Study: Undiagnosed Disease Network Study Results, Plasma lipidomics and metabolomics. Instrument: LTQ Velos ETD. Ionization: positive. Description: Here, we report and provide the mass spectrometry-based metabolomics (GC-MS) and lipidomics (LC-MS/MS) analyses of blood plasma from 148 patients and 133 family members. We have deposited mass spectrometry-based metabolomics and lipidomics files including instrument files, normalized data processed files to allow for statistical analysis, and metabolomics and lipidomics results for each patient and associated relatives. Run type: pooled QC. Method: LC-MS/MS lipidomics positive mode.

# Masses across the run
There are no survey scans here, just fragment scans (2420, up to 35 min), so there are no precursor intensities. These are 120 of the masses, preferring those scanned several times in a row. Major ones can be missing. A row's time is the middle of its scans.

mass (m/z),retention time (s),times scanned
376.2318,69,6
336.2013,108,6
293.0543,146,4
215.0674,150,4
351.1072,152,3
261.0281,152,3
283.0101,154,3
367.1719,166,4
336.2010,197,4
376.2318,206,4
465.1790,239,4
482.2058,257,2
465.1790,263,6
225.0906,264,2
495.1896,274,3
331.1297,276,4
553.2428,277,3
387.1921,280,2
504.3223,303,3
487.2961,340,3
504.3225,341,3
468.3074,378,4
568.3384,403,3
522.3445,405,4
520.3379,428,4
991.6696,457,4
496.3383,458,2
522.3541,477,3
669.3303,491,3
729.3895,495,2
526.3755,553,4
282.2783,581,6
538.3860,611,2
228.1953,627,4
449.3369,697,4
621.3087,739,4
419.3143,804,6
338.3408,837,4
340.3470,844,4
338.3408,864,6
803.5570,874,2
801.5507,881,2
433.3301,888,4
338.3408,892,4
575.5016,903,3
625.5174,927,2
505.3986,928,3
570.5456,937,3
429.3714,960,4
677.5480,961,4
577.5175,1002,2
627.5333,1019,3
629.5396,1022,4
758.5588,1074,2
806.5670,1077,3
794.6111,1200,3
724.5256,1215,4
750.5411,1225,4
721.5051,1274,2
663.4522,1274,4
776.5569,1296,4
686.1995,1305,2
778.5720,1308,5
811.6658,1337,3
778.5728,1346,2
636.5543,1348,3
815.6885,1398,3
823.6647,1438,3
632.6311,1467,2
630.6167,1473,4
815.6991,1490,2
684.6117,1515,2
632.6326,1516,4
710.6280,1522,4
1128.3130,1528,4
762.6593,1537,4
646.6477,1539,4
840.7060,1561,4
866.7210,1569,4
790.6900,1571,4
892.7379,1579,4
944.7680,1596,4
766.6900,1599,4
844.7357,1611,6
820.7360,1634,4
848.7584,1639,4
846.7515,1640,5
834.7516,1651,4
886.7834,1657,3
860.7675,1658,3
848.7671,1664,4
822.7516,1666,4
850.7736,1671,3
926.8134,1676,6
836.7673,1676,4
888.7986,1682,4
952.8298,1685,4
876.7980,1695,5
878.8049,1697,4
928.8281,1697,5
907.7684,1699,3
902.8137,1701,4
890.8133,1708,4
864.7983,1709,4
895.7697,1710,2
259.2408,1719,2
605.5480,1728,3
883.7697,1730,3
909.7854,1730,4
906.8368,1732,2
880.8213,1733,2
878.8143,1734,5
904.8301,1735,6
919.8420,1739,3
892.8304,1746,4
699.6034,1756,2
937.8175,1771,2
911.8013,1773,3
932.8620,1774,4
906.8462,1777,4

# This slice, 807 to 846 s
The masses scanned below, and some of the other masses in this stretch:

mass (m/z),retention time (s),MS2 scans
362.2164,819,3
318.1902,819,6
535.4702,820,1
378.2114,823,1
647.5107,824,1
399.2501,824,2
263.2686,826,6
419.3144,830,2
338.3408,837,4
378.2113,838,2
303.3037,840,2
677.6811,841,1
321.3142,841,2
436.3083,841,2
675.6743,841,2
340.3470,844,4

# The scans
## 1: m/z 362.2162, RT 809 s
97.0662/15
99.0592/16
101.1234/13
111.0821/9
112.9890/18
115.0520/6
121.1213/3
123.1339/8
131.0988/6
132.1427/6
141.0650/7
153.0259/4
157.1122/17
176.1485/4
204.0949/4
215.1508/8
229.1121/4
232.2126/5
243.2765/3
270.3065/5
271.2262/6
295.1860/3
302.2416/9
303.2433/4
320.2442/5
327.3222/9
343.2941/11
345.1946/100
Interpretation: Composition C17H32NO7+; not identified further. This scan alone may not settle the call.

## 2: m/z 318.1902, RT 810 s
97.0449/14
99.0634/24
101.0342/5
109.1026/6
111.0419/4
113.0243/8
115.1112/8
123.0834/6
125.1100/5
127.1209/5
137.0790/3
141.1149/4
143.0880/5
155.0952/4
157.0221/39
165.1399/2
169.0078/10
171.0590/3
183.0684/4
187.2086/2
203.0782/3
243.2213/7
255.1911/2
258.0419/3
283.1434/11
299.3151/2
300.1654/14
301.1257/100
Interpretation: Composition C15H28NO6+; not identified further. This scan alone may not settle the call. Some main peaks are unassigned, so the spectrum may be mixed.

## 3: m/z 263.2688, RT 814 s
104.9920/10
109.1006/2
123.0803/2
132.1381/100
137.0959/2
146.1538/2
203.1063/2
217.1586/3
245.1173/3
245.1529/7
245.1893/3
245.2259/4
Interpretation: Ion formula probably C14H35N2O2+. Confidence 0.74.
Annotated peaks:
132.1381 C7H18NO+

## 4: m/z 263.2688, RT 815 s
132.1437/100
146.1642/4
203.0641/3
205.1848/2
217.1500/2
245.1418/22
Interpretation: Ion formula probably C14H35N2O2+. This scan alone may not settle the call. Some main peaks are unassigned, so the spectrum may be mixed.

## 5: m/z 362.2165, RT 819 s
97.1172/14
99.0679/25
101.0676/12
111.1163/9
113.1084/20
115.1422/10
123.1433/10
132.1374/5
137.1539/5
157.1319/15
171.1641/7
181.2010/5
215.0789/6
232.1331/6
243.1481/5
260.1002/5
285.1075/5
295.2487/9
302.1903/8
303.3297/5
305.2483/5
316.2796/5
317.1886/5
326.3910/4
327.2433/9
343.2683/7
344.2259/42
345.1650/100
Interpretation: Composition C17H32NO7+; not identified further. This scan alone may not settle the call.

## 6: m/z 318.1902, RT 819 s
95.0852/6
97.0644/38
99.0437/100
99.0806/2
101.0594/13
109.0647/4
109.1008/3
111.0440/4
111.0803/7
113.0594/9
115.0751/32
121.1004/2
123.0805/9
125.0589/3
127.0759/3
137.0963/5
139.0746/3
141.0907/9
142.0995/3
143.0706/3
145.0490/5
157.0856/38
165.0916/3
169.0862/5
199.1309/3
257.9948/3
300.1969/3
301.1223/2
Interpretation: C15H28NO6+; most likely C15H24O6 as [M+NH4]+. No structure assigned. Confidence 0.87.
Annotated peaks:
169.0862 C9H13O3+
157.0856 C8H13O3+
145.0490 C6H9O4+
141.0907 C8H13O2+
137.0963 C9H13O+
123.0805 C8H11O+
115.0751 C6H11O2+
113.0594 C6H9O2+
111.0803 C7H11O+
111.0440 C6H7O2+
109.0647 C7H9O+
101.0594 C5H9O2+
99.0437 C5H7O2+
97.0644 C6H9O+
95.0852 C7H11+
Ranked candidates for C15H24O6 [M+NH4]+:
CC=COC1C(C2COC(C)(C)O2)OC2OC(C)(C)OC21 0.11
other 0.89

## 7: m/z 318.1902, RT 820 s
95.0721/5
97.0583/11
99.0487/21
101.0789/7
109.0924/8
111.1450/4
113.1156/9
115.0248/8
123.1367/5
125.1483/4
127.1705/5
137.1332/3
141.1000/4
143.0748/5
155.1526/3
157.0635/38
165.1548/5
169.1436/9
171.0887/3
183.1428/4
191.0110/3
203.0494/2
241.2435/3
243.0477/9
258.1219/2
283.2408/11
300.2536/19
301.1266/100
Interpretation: Composition C15H28NO6+; not identified further. This scan alone may not settle the call. Some main peaks are unassigned, so the spectrum may be mixed.

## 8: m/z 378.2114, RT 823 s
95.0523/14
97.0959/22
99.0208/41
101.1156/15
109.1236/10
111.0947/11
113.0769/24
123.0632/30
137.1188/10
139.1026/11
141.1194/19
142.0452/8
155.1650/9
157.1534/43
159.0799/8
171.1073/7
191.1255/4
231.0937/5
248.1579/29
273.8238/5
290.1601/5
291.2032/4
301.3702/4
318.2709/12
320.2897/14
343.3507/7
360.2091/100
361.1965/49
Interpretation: Ion formula probably C17H32NO8+. This scan alone may not settle the call.

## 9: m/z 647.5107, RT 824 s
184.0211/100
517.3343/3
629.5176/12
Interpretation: Ion formula probably C35H72N2O6P+. This scan alone may not settle the call. Some main peaks are unassigned, so the spectrum may be mixed.

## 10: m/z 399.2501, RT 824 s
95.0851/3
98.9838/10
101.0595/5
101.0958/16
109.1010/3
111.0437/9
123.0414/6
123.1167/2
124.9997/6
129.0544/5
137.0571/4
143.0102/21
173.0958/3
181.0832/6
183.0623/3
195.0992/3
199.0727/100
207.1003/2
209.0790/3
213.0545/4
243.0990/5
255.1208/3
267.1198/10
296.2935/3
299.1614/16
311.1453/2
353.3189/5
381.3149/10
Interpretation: [M+H]+ of C18H39O7P, probably Tri(butoxyethyl)phosphate, CCCCOCCOP(=O)(OCCOCCCC)OCCOCCCC. Confidence 0.88. Class: Organic phosphoric acids and derivatives.
Annotated peaks:
299.1614 C12H28O6P+ (piece *OP(=O)(OCCOCCCC)OCCOCCCC)
243.0990 C8H20O6P+
199.0727 C6H16O5P+
143.0102 C2H8O5P+
129.0544 C6H9O3+
124.9997 C2H6O4P+
111.0437 C6H7O2+
101.0958 C6H13O+ (piece *CCOCCCC)
101.0595 C5H9O2+
98.9838 H4O4P+
Ranked candidates for C18H39O7P [M+H]+:
Tri(butoxyethyl)phosphate, CCCCOCCOP(=O)(OCCOCCCC)OCCOCCCC 0.88
other 0.12

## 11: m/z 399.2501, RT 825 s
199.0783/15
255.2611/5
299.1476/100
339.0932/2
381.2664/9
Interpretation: Composition C18H40O7P+; not identified further. This scan alone may not settle the call. Some main peaks are unassigned, so the spectrum may be mixed.

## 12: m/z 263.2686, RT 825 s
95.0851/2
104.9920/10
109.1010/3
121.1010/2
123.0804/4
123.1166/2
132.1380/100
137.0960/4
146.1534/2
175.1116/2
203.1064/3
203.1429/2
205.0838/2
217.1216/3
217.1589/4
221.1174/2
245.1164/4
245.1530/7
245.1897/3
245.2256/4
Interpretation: Ion formula probably C14H35N2O2+. Confidence 0.74.
Annotated peaks:
132.1380 C7H18NO+

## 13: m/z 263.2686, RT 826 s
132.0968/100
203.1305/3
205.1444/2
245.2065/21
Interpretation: Ion formula probably C14H35N2O2+. This scan alone may not settle the call. Some main peaks are unassigned, so the spectrum may be mixed.

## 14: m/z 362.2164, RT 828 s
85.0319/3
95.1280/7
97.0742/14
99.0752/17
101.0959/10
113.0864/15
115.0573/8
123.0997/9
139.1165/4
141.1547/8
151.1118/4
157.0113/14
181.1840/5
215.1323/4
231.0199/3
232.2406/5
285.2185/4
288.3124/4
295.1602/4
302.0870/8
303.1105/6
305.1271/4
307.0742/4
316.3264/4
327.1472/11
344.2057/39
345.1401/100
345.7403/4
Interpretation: Composition C17H32NO7+; not identified further. This scan alone may not settle the call.

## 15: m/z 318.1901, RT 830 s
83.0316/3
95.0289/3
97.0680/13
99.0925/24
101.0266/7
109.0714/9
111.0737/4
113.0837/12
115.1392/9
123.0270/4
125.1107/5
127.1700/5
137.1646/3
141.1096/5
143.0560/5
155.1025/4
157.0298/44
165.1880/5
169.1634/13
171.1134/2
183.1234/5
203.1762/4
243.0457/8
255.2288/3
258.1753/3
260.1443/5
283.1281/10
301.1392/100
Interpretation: Composition C15H28NO6+; not identified further. This scan alone may not settle the call. Some main peaks are unassigned, so the spectrum may be mixed.

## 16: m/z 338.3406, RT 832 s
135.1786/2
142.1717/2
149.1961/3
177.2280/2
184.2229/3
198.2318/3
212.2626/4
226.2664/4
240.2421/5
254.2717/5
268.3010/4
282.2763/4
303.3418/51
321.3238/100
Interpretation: Ion formula probably C22H44NO+. This scan alone may not settle the call. Some main peaks are unassigned, so the spectrum may be mixed.

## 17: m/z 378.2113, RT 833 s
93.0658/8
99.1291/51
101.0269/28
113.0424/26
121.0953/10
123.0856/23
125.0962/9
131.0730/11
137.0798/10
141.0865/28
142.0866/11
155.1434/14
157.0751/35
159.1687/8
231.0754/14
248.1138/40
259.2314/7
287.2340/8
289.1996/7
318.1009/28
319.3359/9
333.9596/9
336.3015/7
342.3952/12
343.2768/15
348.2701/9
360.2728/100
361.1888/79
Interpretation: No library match. No formula scored well. Small ions: 157.0751 C10H9N2+, 155.1434 C10H19O+, 142.0866 C7H12NO2+, 125.0962 C8H13O+.

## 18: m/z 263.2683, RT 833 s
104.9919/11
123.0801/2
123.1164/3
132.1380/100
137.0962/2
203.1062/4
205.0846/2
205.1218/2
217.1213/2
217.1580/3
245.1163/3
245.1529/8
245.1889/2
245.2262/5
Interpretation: Ion formula probably C14H35N2O2+. Confidence 0.74.
Annotated peaks:
132.1380 C7H18NO+

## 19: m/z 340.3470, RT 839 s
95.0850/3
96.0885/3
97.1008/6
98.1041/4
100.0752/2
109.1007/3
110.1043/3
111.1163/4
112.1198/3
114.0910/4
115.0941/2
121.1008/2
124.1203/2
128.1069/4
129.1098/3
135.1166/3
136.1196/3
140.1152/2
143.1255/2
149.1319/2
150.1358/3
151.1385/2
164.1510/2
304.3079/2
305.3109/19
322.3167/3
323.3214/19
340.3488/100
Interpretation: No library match. No formula scored well. Losses from the precursor: NH3 to 323.3214, H2O + NH3 to 305.3109. Small ions: 135.1166 C10H15+, 128.1069 C7H14NO+, 121.1008 C9H13+, 114.0910 C6H12NO+, 111.1163 C8H15+, 109.1007 C8H13+, 100.0752 C5H10NO+, 97.1008 C7H13+, 95.0850 C7H11+.

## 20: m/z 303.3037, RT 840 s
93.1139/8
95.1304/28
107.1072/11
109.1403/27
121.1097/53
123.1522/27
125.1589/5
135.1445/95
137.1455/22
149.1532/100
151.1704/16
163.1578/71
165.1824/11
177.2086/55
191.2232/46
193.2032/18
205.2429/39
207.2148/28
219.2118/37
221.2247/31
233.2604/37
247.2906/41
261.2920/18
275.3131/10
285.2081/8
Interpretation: Composition C22H39+; not identified further. This scan alone may not settle the call.

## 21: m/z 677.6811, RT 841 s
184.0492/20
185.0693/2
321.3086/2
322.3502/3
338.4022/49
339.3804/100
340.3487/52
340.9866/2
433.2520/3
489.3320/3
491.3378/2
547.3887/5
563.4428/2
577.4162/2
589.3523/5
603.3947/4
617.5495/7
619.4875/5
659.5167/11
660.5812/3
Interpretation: Ion formula probably C44H87N2O2+. The selected precursor is its M+2 isotope peak.

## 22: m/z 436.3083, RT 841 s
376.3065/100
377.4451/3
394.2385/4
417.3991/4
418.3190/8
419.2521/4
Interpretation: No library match. Ranked ion formulas (unconfirmed): C22H46NO5S+ 0.27.

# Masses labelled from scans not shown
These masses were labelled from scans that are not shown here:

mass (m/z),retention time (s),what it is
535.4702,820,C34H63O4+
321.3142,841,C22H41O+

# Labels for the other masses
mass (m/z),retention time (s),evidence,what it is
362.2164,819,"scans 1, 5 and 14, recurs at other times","probably C17H32NO7+ (perhaps background, or a peak's tail)"
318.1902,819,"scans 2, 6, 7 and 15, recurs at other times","probably C15H24O6 [M+NH4]+ (perhaps background, or a peak's tail)"
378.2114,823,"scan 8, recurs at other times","tentatively C17H32NO8+ (perhaps background, or a peak's tail)"
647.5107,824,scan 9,tentatively C35H72N2O6P+ (the spectrum may be mixed)
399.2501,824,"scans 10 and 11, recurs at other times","likely Tri(butoxyethyl)phosphate, C18H39O7P [M+H]+, usually a lab contaminant (perhaps background, or a peak's tail)"
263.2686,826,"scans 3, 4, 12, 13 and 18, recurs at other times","tentatively C14H35N2O2+ (perhaps background, or a peak's tail)"
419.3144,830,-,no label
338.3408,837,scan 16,tentatively C22H44NO+ (the spectrum may be mixed)
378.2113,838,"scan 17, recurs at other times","no label (perhaps background, or a peak's tail)"
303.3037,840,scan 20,probably C22H39+
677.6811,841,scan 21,perhaps an isotope peak of C44H87N2O2+
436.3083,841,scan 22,no label
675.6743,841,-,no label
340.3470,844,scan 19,no label